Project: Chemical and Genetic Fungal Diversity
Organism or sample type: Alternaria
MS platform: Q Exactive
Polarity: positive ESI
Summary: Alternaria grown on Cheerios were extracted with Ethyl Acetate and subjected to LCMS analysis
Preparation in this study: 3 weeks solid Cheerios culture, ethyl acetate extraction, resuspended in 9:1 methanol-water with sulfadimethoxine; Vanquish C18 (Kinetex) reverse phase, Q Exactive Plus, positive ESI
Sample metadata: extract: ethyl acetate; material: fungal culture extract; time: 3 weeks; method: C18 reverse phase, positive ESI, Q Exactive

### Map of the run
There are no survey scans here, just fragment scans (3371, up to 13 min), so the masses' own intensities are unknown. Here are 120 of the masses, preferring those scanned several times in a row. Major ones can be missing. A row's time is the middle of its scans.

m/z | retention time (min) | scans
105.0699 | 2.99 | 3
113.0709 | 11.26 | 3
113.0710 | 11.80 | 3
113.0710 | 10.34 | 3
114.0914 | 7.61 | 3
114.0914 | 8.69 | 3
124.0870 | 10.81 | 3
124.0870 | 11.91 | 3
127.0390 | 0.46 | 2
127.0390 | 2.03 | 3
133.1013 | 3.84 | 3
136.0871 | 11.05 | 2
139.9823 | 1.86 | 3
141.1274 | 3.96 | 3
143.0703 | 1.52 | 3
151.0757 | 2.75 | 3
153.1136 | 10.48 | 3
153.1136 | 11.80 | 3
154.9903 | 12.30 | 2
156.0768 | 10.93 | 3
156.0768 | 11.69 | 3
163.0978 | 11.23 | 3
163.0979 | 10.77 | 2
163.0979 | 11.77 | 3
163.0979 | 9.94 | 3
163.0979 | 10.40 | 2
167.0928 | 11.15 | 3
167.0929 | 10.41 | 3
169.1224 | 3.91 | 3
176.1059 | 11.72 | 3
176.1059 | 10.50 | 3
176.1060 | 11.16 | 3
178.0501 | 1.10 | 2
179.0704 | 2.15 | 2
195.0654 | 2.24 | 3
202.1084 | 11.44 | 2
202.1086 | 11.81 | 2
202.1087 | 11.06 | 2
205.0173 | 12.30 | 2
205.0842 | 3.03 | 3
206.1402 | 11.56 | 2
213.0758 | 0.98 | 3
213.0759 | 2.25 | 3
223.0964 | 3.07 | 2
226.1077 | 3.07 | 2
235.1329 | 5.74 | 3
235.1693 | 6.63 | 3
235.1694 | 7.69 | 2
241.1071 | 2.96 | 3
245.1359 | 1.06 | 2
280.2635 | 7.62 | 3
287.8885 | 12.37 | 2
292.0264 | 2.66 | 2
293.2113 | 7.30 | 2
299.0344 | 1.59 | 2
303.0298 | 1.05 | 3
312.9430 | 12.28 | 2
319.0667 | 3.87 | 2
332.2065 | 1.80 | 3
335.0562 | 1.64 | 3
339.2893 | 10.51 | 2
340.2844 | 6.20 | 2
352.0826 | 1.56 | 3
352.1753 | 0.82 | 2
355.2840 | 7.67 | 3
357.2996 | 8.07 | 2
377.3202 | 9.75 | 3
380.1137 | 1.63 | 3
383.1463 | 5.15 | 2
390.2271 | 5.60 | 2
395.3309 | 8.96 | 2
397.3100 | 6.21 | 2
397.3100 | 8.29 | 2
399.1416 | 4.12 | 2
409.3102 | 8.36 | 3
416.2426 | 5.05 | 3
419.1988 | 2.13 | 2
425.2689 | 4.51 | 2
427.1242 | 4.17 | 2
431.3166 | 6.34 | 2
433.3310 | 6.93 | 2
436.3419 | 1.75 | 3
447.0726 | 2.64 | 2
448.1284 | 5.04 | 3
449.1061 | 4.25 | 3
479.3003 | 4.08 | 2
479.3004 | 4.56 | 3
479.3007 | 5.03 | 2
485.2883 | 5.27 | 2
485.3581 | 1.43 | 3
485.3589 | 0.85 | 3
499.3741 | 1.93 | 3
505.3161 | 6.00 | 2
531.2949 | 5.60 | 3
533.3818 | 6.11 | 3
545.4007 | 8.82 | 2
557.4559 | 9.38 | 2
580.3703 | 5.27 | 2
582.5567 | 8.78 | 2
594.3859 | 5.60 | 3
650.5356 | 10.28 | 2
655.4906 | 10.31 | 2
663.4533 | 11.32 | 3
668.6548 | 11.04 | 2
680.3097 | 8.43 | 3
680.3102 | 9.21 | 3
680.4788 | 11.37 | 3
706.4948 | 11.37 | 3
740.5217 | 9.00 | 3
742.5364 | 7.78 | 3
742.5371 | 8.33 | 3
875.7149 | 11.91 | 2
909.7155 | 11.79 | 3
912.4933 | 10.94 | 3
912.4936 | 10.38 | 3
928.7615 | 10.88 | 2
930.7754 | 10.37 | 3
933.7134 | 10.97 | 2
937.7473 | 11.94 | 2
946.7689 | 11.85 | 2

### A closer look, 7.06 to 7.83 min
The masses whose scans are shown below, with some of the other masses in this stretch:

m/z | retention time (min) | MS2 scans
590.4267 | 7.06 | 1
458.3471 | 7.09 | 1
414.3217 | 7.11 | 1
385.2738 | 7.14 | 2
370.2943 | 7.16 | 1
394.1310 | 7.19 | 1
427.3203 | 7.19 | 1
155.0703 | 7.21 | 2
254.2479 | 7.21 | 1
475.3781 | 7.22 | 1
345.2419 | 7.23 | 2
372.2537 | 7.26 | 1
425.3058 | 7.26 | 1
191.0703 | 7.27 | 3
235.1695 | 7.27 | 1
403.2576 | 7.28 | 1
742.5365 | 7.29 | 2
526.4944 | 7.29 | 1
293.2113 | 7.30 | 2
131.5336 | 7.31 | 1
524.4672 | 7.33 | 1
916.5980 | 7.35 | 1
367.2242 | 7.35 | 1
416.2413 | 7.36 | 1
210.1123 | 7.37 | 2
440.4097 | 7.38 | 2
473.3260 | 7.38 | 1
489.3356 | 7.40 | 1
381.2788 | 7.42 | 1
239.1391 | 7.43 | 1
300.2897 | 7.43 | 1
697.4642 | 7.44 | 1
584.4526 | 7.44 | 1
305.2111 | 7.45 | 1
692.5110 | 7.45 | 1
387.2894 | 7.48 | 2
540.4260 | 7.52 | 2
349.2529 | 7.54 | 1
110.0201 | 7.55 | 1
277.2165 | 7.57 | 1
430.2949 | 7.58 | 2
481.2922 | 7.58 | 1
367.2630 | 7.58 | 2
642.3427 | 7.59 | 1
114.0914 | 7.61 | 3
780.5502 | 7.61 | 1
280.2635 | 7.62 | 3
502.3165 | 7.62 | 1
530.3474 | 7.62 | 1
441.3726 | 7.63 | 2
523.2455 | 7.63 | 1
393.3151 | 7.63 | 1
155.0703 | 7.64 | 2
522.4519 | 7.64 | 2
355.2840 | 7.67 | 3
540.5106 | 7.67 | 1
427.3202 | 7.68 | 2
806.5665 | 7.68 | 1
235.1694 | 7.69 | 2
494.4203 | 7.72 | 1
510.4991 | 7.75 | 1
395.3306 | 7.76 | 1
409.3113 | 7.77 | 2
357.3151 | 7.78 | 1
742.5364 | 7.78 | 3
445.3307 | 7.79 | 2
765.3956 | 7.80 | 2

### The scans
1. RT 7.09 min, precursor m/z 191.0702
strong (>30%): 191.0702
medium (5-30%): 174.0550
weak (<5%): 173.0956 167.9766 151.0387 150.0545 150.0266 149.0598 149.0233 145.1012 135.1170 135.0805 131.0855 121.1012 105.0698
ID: Likely calcium adduct ion: CaC5H15N2O3+.

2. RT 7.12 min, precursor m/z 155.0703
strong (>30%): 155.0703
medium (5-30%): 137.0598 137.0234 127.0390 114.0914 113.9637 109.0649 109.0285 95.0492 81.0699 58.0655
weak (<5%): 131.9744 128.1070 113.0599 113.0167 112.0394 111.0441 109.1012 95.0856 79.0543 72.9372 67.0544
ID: Likely formula C8H10O3 ([M+H]+, ion C8H11O3+).
Peak assignments:
67.0544 C5H7+ (loss of C3H4O3)
79.0543 C6H7+ (loss of C2H4O3)
81.0699 C6H9+ (loss of C2H2O3)
95.0492 C6H7O+ (loss of C2H4O2)
109.0285 C6H5O2+ (loss of C2H6O)
109.0649 C7H9O+ (loss of CH2O2)
111.0441 C6H7O2+ (loss of C2H4O)
113.0599 C6H9O2+ (loss of C2H2O)
127.0390 C6H7O3+ (loss of C2H4)
137.0598 C8H9O2+ (loss of H2O)
155.0703 C8H11O3+ precursor

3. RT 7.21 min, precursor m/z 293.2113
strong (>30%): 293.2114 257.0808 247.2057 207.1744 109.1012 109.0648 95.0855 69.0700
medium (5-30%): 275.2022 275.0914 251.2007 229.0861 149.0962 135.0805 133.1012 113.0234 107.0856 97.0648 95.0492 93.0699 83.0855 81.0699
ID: The ion is C18H29O3+.
Peak assignments:
69.0700 C5H9+
81.0699 C6H9+
83.0855 C6H11+
93.0699 C7H9+
95.0492 C6H7O+
95.0855 C7H11+
97.0648 C6H9O+
107.0856 C8H11+
109.0648 C7H9O+
109.1012 C8H13+
113.0234 C5H5O3+
133.1012 C10H13+
135.0805 C9H11O+
149.0962 C10H13O+
207.1744 C14H23O+ (loss of C4H6O2)
247.2057 C17H27O+ (loss of CH2O2)
251.2007 C16H27O2+ (loss of C2H2O)
293.2114 C18H29O3+ precursor

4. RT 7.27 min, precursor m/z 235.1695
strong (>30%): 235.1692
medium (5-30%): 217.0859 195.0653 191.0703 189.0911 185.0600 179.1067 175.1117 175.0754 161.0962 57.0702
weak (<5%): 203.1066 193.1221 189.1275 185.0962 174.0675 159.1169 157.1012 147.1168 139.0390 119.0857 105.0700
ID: Likely formula C15H22O2 ([M+H]+, ion C15H23O2+).

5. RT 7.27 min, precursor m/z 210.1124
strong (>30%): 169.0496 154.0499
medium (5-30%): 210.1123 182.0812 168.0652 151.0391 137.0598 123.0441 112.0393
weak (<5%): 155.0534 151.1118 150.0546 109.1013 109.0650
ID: Likely formula C11H15NO3 ([M+H]+, ion C11H16NO3+).
Peak assignments:
109.0650 C7H9O+
109.1013 C8H13+
112.0393 C5H6NO2+ (loss of C6H10O)
123.0441 C7H7O2+ (loss of C4H9NO)
137.0598 C8H9O2+ (loss of C3H7NO)
150.0546 C8H8NO2+ (loss of C3H8O)
151.0391 C8H7O3+ (loss of C3H9N)
151.1118 C10H15O+ (loss of CHNO2)
154.0499 C7H8NO3+ (loss of C4H8)
168.0652 C8H10NO3+ (loss of C3H6)
182.0812 C9H12NO3+ (loss of C2H4)
210.1123 C11H16NO3+ precursor

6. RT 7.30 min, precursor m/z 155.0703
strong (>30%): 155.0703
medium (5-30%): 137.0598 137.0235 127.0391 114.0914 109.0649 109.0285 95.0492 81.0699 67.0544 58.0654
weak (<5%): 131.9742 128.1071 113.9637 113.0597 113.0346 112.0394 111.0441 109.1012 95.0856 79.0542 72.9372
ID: Likely formula C8H10O3 ([M+H]+, ion C8H11O3+).
Peak assignments:
67.0544 C5H7+ (loss of C3H4O3)
79.0542 C6H7+ (loss of C2H4O3)
81.0699 C6H9+ (loss of C2H2O3)
95.0492 C6H7O+ (loss of C2H4O2)
109.0285 C6H5O2+ (loss of C2H6O)
109.0649 C7H9O+ (loss of CH2O2)
111.0441 C6H7O2+ (loss of C2H4O)
113.0597 C6H9O2+ (loss of C2H2O)
127.0391 C6H7O3+ (loss of C2H4)
137.0598 C8H9O2+ (loss of H2O)
155.0703 C8H11O3+ precursor

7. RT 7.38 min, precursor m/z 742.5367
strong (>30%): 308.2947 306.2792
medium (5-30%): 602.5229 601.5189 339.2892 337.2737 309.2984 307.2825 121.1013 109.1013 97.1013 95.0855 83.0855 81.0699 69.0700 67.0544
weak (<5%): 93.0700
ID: Tentatively LNAPE 18:1/N-18:2, CCCCCC=CCC=CCCCCCCCC(=O)NCCOP(=O)(O)OCC(O)COC(=O)CCCCCCCC=CCCCCCCCC or a related isomer (C41H76NO8P, [M+H]+).
Peak assignments:
67.0544 C5H7+
69.0700 C5H9+
81.0699 C6H9+
83.0855 C6H11+
93.0700 C7H9+
95.0855 C7H11+
97.1013 C7H13+
109.1013 C8H13+
121.1013 C9H13+
306.2792 C20H36NO+
308.2947 C20H38NO+
337.2737 C21H37O3+
339.2892 C21H39O3+
601.5189 C39H69O4+

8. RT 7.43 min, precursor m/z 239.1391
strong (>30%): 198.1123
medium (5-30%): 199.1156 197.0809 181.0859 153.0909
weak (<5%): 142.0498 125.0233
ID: Ion formula probably C12H19N2O3+.
Peak assignments:
125.0233 C6H5O3+
142.0498 C6H8NO3+ (loss of C6H11N)
153.0909 C9H13O2+ (loss of C3H6N2O)
181.0859 C10H13O3+ (loss of C2H6N2)
198.1123 C10H16NO3+ (loss of C2H3N)

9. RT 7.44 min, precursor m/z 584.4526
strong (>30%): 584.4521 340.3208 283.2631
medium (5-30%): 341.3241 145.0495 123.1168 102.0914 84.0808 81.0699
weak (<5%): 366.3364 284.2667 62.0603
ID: Likely formula C33H61NO7 ([M+H]+, ion C33H62NO7+). Class: Fatty Acyls.
Possible structures for C33H61NO7 [M+H]+ (probability):
19% CCCCCCCCCCCCCCCC(=O)OCCN1C(C)(C)CC(OC(=O)CCC(=O)OCCO)CC1(C)C (in silico)
81% none of these
Peak assignments:
62.0603 C2H8NO+
81.0699 C6H9+
84.0808 C5H10N+
102.0914 C5H12NO+
123.1168 C9H15+
145.0495 C6H9O4+
283.2631 C18H35O2+
340.3208 C21H42NO2+
366.3364 C23H44NO2+
584.4521 C33H62NO7+ precursor

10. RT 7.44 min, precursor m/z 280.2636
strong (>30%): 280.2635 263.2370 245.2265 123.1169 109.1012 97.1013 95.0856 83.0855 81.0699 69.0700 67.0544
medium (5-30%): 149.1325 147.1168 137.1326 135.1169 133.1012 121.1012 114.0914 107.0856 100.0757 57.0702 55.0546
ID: Tentatively the lipid FA 18:2 amide (C18H33NO, [M+H]+).
Peak assignments:
55.0546 C4H7+
57.0702 C4H9+
67.0544 C5H7+
69.0700 C5H9+
81.0699 C6H9+
83.0855 C6H11+
95.0856 C7H11+
97.1013 C7H13+
100.0757 C5H10NO+
107.0856 C8H11+
109.1012 C8H13+
114.0914 C6H12NO+
121.1012 C9H13+
123.1169 C9H15+
133.1012 C10H13+
135.1169 C10H15+
137.1326 C10H17+
147.1168 C11H15+
149.1325 C11H17+
245.2265 C18H29+ (loss of H2O + NH3)
263.2370 C18H31O+ (loss of NH3)
280.2635 C18H34NO+ precursor

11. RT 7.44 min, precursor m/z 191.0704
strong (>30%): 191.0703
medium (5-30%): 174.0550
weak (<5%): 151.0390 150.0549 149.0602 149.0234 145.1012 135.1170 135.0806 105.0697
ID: Likely calcium adduct ion: CaC5H15N2O3+. A better scan would help confirm this.

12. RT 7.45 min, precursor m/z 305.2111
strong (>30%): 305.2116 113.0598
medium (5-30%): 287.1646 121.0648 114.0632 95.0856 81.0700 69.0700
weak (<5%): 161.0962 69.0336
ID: The ion is C19H29O3+.
Peak assignments:
69.0336 C4H5O+
69.0700 C5H9+
81.0700 C6H9+
95.0856 C7H11+
113.0598 C6H9O2+
121.0648 C8H9O+
161.0962 C11H13O+
305.2116 C19H29O3+ precursor

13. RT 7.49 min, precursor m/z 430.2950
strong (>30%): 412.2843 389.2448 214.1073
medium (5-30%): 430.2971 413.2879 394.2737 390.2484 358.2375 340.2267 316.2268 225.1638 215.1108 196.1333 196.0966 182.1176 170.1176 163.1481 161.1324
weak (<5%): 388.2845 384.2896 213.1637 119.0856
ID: Likely formula C26H39NO4 ([M+H]+, ion C26H40NO4+).
Possible structures for C26H39NO4 [M+H]+ (probability):
17% CCC(C)c1c(O)c(C(=O)C2C3C(C)CC(C)CC3C=CC2C2(C)OC2C)c(O)n1C
6% C=C(C(C)O)C1C=CC2CC(C)CC(C)C2C1C(O)=C1C(=O)C(C(C)CC)N(C)C1=O
77% none of these
Peak assignments:
119.0856 C9H11+
161.1324 C12H17+
163.1481 C12H19+
170.1176 C9H16NO2+
182.1176 C10H16NO2+
196.0966 C10H14NO3+
196.1333 C11H18NO2+
213.1637 C16H21+
214.1073 C10H16NO4+
225.1638 C17H21+
316.2268 C20H30NO2+
340.2267 C22H30NO2+ (loss of C4H10O2)
358.2375 C22H32NO3+ (loss of C4H8O)
384.2896 C25H38NO2+ (loss of CH2O2)
388.2845 C24H38NO3+ (loss of C2H2O)
394.2737 C26H36NO2+ (loss of 2 H2O)
412.2843 C26H38NO3+ (loss of H2O)
430.2971 C26H40NO4+ precursor

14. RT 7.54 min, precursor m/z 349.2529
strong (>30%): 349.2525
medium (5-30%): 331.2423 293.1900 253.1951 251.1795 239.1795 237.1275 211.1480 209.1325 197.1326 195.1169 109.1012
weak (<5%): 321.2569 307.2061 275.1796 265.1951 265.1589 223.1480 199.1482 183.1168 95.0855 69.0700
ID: Ion formula probably C25H33O+.
Peak assignments:
69.0700 C5H9+
95.0855 C7H11+
109.1012 C8H13+
183.1168 C14H15+
195.1169 C15H15+
197.1326 C15H17+
199.1482 C15H19+
209.1325 C16H17+
211.1480 C16H19+
223.1480 C17H19+
237.1275 C17H17O+
239.1795 C18H23+
251.1795 C19H23+ (loss of C6H10O)
253.1951 C19H25+ (loss of C6H8O)
265.1589 C19H21O+ (loss of C6H12)
265.1951 C20H25+ (loss of C5H8O)
275.1796 C21H23+ (loss of C4H10O)
293.1900 C21H25O+ (loss of C4H8)
307.2061 C22H27O+ (loss of C3H6)
321.2569 C24H33+ (loss of CO)
331.2423 C25H31+ (loss of H2O)
349.2525 C25H33O+ precursor

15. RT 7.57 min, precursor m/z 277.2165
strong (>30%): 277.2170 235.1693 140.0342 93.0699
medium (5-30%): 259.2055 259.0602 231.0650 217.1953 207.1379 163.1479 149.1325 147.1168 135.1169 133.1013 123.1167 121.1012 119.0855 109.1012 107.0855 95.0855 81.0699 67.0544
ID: The ion is C18H29O2+. A better scan would help confirm this.
Peak assignments:
67.0544 C5H7+
81.0699 C6H9+
93.0699 C7H9+
95.0855 C7H11+
107.0855 C8H11+
109.1012 C8H13+
119.0855 C9H11+
121.1012 C9H13+
123.1167 C9H15+
133.1013 C10H13+
135.1169 C10H15+
147.1168 C11H15+
149.1325 C11H17+
163.1479 C12H19+
207.1379 C13H19O2+ (loss of C5H10)
217.1953 C16H25+ (loss of C2H4O2)
235.1693 C15H23O2+ (loss of C3H6)
259.2055 C18H27O+ (loss of H2O)
277.2170 C18H29O2+ precursor

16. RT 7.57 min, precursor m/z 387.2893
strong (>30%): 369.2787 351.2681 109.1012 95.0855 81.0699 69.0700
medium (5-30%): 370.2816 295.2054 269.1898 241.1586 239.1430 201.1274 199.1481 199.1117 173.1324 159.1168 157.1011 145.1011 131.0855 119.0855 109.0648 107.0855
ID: Likely formula C25H38O3 ([M+H]+, ion C25H39O3+).
Possible structures for C25H38O3 [M+H]+ (probability):
26% 6-epi-ophiobolin C, CC(C)=CCCC(C)C1CCC2(C)CC3C(C(=O)CC3(C)O)C(C=O)=CCC12
5% CC(C)=CCCC(C)C1(O)CCC2(C)CC3C(C)=CC(=O)C3C(CO)=CCC21 (in silico)
5% CC(C)=CC=CC(C)C1CCC2(C)CC3C4C(=CCC12)COC4(O)CC3(C)O
64% none of these
Peak assignments:
69.0700 C5H9+
81.0699 C6H9+
95.0855 C7H11+
107.0855 C8H11+
109.0648 C7H9O+
109.1012 C8H13+
119.0855 C9H11+
131.0855 C10H11+
145.1011 C11H13+
157.1011 C12H13+
159.1168 C12H15+
173.1324 C13H17+
199.1117 C14H15O+
199.1481 C15H19+
201.1274 C14H17O+
241.1586 C17H21O+
269.1898 C19H25O+
351.2681 C25H35O+ (loss of 2 H2O)
369.2787 C25H37O2+ (loss of H2O)

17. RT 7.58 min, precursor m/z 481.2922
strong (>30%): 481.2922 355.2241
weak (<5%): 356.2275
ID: Likely formula C28H42O5 ([M+Na]+, ion C28H42NaO5+). Class: Prenol lipids.
Peak assignments:
355.2241 C21H32NaO3+
481.2922 C28H42NaO5+ precursor

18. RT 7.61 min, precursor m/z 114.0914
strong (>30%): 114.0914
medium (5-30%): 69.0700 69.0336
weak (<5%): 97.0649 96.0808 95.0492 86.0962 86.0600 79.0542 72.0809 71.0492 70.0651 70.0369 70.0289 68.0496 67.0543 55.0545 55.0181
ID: The ion is C6H12NO+.
Peak assignments:
55.0181 C3H3O+ (loss of C3H9N)
55.0545 C4H7+ (loss of C2H5NO)
67.0543 C5H7+ (loss of CH5NO)
68.0496 C4H6N+ (loss of C2H6O)
69.0336 C4H5O+ (loss of C2H7N)
69.0700 C5H9+ (loss of CH3NO)
70.0289 C3H4NO+ (loss of C3H8)
70.0651 C4H8N+ (loss of C2H4O)
71.0492 C4H7O+ (loss of C2H5N)
72.0809 C4H10N+ (loss of C2H2O)
79.0542 C6H7+ (loss of H2O + NH3)
86.0600 C4H8NO+ (loss of C2H4)
86.0962 C5H12N+ (loss of CO)
96.0808 C6H10N+ (loss of H2O)
97.0649 C6H9O+ (loss of NH3)
114.0914 C6H12NO+ precursor

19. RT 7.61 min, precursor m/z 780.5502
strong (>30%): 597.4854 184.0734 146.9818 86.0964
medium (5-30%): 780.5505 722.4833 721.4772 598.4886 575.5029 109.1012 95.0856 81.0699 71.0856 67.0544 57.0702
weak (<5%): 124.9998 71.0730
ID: Likely formula C42H80NO8P ([M+Na]+, ion C42H80NNaO8P+). Class: Glycerophospholipids.
Peak assignments:
57.0702 C4H9+
67.0544 C5H7+
71.0856 C5H11+
81.0699 C6H9+
86.0964 C5H12N+
95.0856 C7H11+
109.1012 C8H13+
146.9818 C2H5NaO4P+
721.4772 C39H71NaO8P+ (loss of C3H9N)
780.5505 C42H80NNaO8P+ precursor

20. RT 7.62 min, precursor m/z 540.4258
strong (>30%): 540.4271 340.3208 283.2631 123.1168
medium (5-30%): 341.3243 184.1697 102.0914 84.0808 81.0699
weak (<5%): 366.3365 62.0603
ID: Likely formula C31H57NO6 ([M+H]+, ion C31H58NO6+).
Possible structures for C31H57NO6 [M+H]+ (probability):
23% CCCCCCCCCCCCCCCC(=O)OCCN1C(C)(C)CC(OC(=O)CCC(=O)O)CC1(C)C (in silico)
77% none of these
Peak assignments:
62.0603 C2H8NO+
81.0699 C6H9+
84.0808 C5H10N+
102.0914 C5H12NO+
123.1168 C9H15+
184.1697 C11H22NO+
283.2631 C18H35O2+
340.3208 C21H42NO2+
366.3365 C23H44NO2+
540.4271 C31H58NO6+ precursor

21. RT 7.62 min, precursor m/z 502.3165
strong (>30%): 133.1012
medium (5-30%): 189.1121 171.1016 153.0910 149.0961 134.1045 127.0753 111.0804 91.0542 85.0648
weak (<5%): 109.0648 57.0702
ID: Level 3: C29H40O6 | [M+NH4]+ | c1cc(C2OC(CCC)C3OC(c4ccc(CCC)cc4)OC(C(O)CO)C3O2)ccc1CCC or isomer.
Peak assignments:
85.0648 C5H9O+
91.0542 C7H7+
109.0648 C7H9O+
133.1012 C10H13+
149.0961 C10H13O+
153.0910 C9H13O2+
171.1016 C9H15O3+
189.1121 C9H17O4+

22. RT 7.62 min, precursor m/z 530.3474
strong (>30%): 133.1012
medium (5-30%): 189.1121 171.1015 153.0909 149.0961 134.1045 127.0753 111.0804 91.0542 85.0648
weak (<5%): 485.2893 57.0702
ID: The ion is C31H48NO6+.
Peak assignments:
57.0702 C4H9+
85.0648 C5H9O+
91.0542 C7H7+
111.0804 C7H11O+
127.0753 C7H11O2+
133.1012 C10H13+
149.0961 C10H13O+
153.0909 C9H13O2+
171.1015 C9H15O3+
189.1121 C9H17O4+
485.2893 C29H41O6+ (loss of C2H7N)

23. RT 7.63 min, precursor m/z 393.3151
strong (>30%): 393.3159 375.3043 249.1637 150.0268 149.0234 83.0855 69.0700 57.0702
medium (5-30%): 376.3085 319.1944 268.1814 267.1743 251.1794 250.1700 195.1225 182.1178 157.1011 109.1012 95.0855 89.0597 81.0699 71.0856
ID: The ion is C28H41O+.
Peak assignments:
57.0702 C4H9+
69.0700 C5H9+
71.0856 C5H11+
81.0699 C6H9+
83.0855 C6H11+
95.0855 C7H11+
109.1012 C8H13+
157.1011 C12H13+
249.1637 C19H21+
251.1794 C19H23+
267.1743 C19H23O+
268.1814 C19H24O+•
375.3043 C28H39+ (loss of H2O)
393.3159 C28H41O+ precursor

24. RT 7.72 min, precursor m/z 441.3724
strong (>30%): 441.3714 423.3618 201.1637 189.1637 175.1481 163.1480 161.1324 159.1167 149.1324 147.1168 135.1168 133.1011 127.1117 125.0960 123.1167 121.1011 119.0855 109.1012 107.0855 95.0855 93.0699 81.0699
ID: The ion is C30H49O2+. Class: Prenol lipids.
Peak assignments:
81.0699 C6H9+
93.0699 C7H9+
95.0855 C7H11+
107.0855 C8H11+
109.1012 C8H13+
119.0855 C9H11+
121.1011 C9H13+
123.1167 C9H15+
125.0960 C8H13O+
127.1117 C8H15O+
133.1011 C10H13+
135.1168 C10H15+
147.1168 C11H15+
149.1324 C11H17+
159.1167 C12H15+
161.1324 C12H17+
163.1480 C12H19+
175.1481 C13H19+
189.1637 C14H21+
201.1637 C15H21+
423.3618 C30H47O+ (loss of H2O)
441.3714 C30H49O2+ precursor

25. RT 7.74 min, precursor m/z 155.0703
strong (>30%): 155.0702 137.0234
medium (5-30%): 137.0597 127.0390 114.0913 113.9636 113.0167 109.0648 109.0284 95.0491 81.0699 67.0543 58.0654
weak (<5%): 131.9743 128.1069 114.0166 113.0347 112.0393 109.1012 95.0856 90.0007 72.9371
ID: Likely formula C8H10O3 ([M+H]+, ion C8H11O3+).

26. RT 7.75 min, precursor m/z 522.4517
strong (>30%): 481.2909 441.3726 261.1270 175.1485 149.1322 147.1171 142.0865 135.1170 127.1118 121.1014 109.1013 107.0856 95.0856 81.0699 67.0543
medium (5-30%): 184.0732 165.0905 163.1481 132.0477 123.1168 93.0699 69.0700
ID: Ion formula probably C32H60NO4+. A better scan would help confirm this.
Peak assignments:
67.0543 C5H7+
69.0700 C5H9+
81.0699 C6H9+
93.0699 C7H9+
95.0856 C7H11+
107.0856 C8H11+
109.1013 C8H13+
121.1014 C9H13+
123.1168 C9H15+
127.1118 C8H15O+
135.1170 C10H15+
147.1171 C11H15+
149.1322 C11H17+
163.1481 C12H19+
165.0905 C10H13O2+
175.1485 C13H19+
441.3726 C30H49O2+

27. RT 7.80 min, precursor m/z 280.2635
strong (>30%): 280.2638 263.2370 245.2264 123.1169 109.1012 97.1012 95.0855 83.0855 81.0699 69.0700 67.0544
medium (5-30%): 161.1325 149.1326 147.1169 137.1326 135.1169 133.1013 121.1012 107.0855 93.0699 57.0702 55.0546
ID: Tentatively the lipid FA 18:2 amide (C18H33NO, [M+H]+).
Peak assignments:
55.0546 C4H7+
57.0702 C4H9+
67.0544 C5H7+
69.0700 C5H9+
81.0699 C6H9+
83.0855 C6H11+
93.0699 C7H9+
95.0855 C7H11+
97.1012 C7H13+
107.0855 C8H11+
109.1012 C8H13+
121.1012 C9H13+
123.1169 C9H15+
133.1013 C10H13+
135.1169 C10H15+
137.1326 C10H17+
147.1169 C11H15+
149.1326 C11H17+
245.2264 C18H29+ (loss of H2O + NH3)
263.2370 C18H31O+ (loss of NH3)
280.2638 C18H34NO+ precursor

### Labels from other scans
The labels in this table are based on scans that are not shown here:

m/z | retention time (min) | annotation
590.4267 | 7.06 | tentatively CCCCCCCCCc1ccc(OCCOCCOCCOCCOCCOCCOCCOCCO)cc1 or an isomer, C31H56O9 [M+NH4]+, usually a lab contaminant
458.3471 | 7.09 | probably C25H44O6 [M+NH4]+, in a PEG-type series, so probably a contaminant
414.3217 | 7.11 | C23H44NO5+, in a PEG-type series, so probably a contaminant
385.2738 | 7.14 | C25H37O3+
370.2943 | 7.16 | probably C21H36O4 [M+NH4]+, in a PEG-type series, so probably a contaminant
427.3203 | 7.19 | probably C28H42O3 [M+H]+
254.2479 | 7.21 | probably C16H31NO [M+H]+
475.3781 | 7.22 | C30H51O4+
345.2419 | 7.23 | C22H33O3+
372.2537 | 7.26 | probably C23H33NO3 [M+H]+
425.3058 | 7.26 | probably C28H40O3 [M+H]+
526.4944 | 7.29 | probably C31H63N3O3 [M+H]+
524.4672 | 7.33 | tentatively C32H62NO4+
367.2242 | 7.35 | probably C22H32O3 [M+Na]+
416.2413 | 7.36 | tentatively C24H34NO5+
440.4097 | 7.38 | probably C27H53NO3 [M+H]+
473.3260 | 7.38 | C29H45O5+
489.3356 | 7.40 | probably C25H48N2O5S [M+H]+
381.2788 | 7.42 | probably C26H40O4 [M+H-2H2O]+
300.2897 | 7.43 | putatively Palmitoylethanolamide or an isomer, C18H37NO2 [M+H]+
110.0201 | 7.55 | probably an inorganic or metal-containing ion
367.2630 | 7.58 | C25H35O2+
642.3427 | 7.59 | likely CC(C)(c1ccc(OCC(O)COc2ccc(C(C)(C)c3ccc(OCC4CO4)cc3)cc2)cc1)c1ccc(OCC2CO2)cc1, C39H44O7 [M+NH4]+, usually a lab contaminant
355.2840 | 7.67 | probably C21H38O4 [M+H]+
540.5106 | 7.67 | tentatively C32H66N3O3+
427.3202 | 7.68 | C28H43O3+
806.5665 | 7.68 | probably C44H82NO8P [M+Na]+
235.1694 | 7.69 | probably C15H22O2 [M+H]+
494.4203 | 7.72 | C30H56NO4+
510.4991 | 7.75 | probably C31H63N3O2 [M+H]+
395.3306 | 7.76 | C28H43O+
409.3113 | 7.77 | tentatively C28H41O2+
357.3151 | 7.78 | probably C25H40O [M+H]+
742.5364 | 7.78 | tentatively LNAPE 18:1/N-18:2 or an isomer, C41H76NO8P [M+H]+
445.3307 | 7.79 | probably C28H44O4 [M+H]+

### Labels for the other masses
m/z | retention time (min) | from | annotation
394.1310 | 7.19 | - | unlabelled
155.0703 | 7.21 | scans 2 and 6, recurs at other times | probably C8H10O3 [M+H]+ (perhaps background, or a peak's tail)
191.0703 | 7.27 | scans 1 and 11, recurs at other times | probably a calcium adduct ion (perhaps background, or a peak's tail)
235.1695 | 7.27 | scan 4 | probably C15H22O2 [M+H]+
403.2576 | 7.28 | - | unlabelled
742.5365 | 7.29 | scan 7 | tentatively LNAPE 18:1/N-18:2 or an isomer, C41H76NO8P [M+H]+
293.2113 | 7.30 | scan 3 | C18H29O3+
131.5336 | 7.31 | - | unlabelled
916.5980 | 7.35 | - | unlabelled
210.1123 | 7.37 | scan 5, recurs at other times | probably C11H15NO3 [M+H]+ (perhaps background, or a peak's tail)
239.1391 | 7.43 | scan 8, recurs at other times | tentatively C12H19N2O3+ (perhaps background, or a peak's tail)
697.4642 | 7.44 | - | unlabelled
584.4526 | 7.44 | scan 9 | probably C33H61NO7 [M+H]+
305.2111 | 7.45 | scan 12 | C19H29O3+
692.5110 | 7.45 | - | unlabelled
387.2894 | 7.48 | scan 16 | probably C25H38O3 [M+H]+
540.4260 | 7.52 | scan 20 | probably C31H57NO6 [M+H]+
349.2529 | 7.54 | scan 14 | tentatively C25H33O+
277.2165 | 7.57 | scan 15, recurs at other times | probably C18H29O2+ (perhaps background, or a peak's tail)
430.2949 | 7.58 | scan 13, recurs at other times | probably C26H39NO4 [M+H]+ (perhaps background, or a peak's tail)
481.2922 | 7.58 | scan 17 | probably C28H42O5 [M+Na]+
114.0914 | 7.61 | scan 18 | C6H12NO+
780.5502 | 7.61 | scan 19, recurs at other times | probably C42H80NO8P [M+Na]+ (perhaps background, or a peak's tail)
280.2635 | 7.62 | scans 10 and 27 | tentatively FA 18:2 amide, C18H33NO [M+H]+
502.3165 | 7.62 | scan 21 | tentatively CCCc1ccc(C2OC(C(O)CO)C3OC(c4ccc(CCC)cc4)OC(CCC)C3O2)cc1 or an isomer, C29H40O6 [M+NH4]+
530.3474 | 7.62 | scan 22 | C31H48NO6+
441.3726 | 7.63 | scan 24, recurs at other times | C30H49O2+ (perhaps background, or a peak's tail)
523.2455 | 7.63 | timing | probably [M+K]+ of the molecule that gives 502.3165 (C29H40O6)
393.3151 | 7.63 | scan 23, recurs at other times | C28H41O+ (perhaps background, or a peak's tail)
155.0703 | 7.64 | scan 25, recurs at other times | probably C8H10O3 [M+H]+ (perhaps background, or a peak's tail)
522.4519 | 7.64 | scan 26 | tentatively C32H60NO4+
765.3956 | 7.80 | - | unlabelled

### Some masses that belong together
- At 7.62 min, 2 masses probably come from one molecule, tentatively CCCc1ccc(C2OC(C(O)CO)C3OC(c4ccc(CCC)cc4)OC(CCC)C3O2)cc1 or an isomer (C29H40O6): 502.3165 [M+NH4]+ and 523.2455 [M+K]+.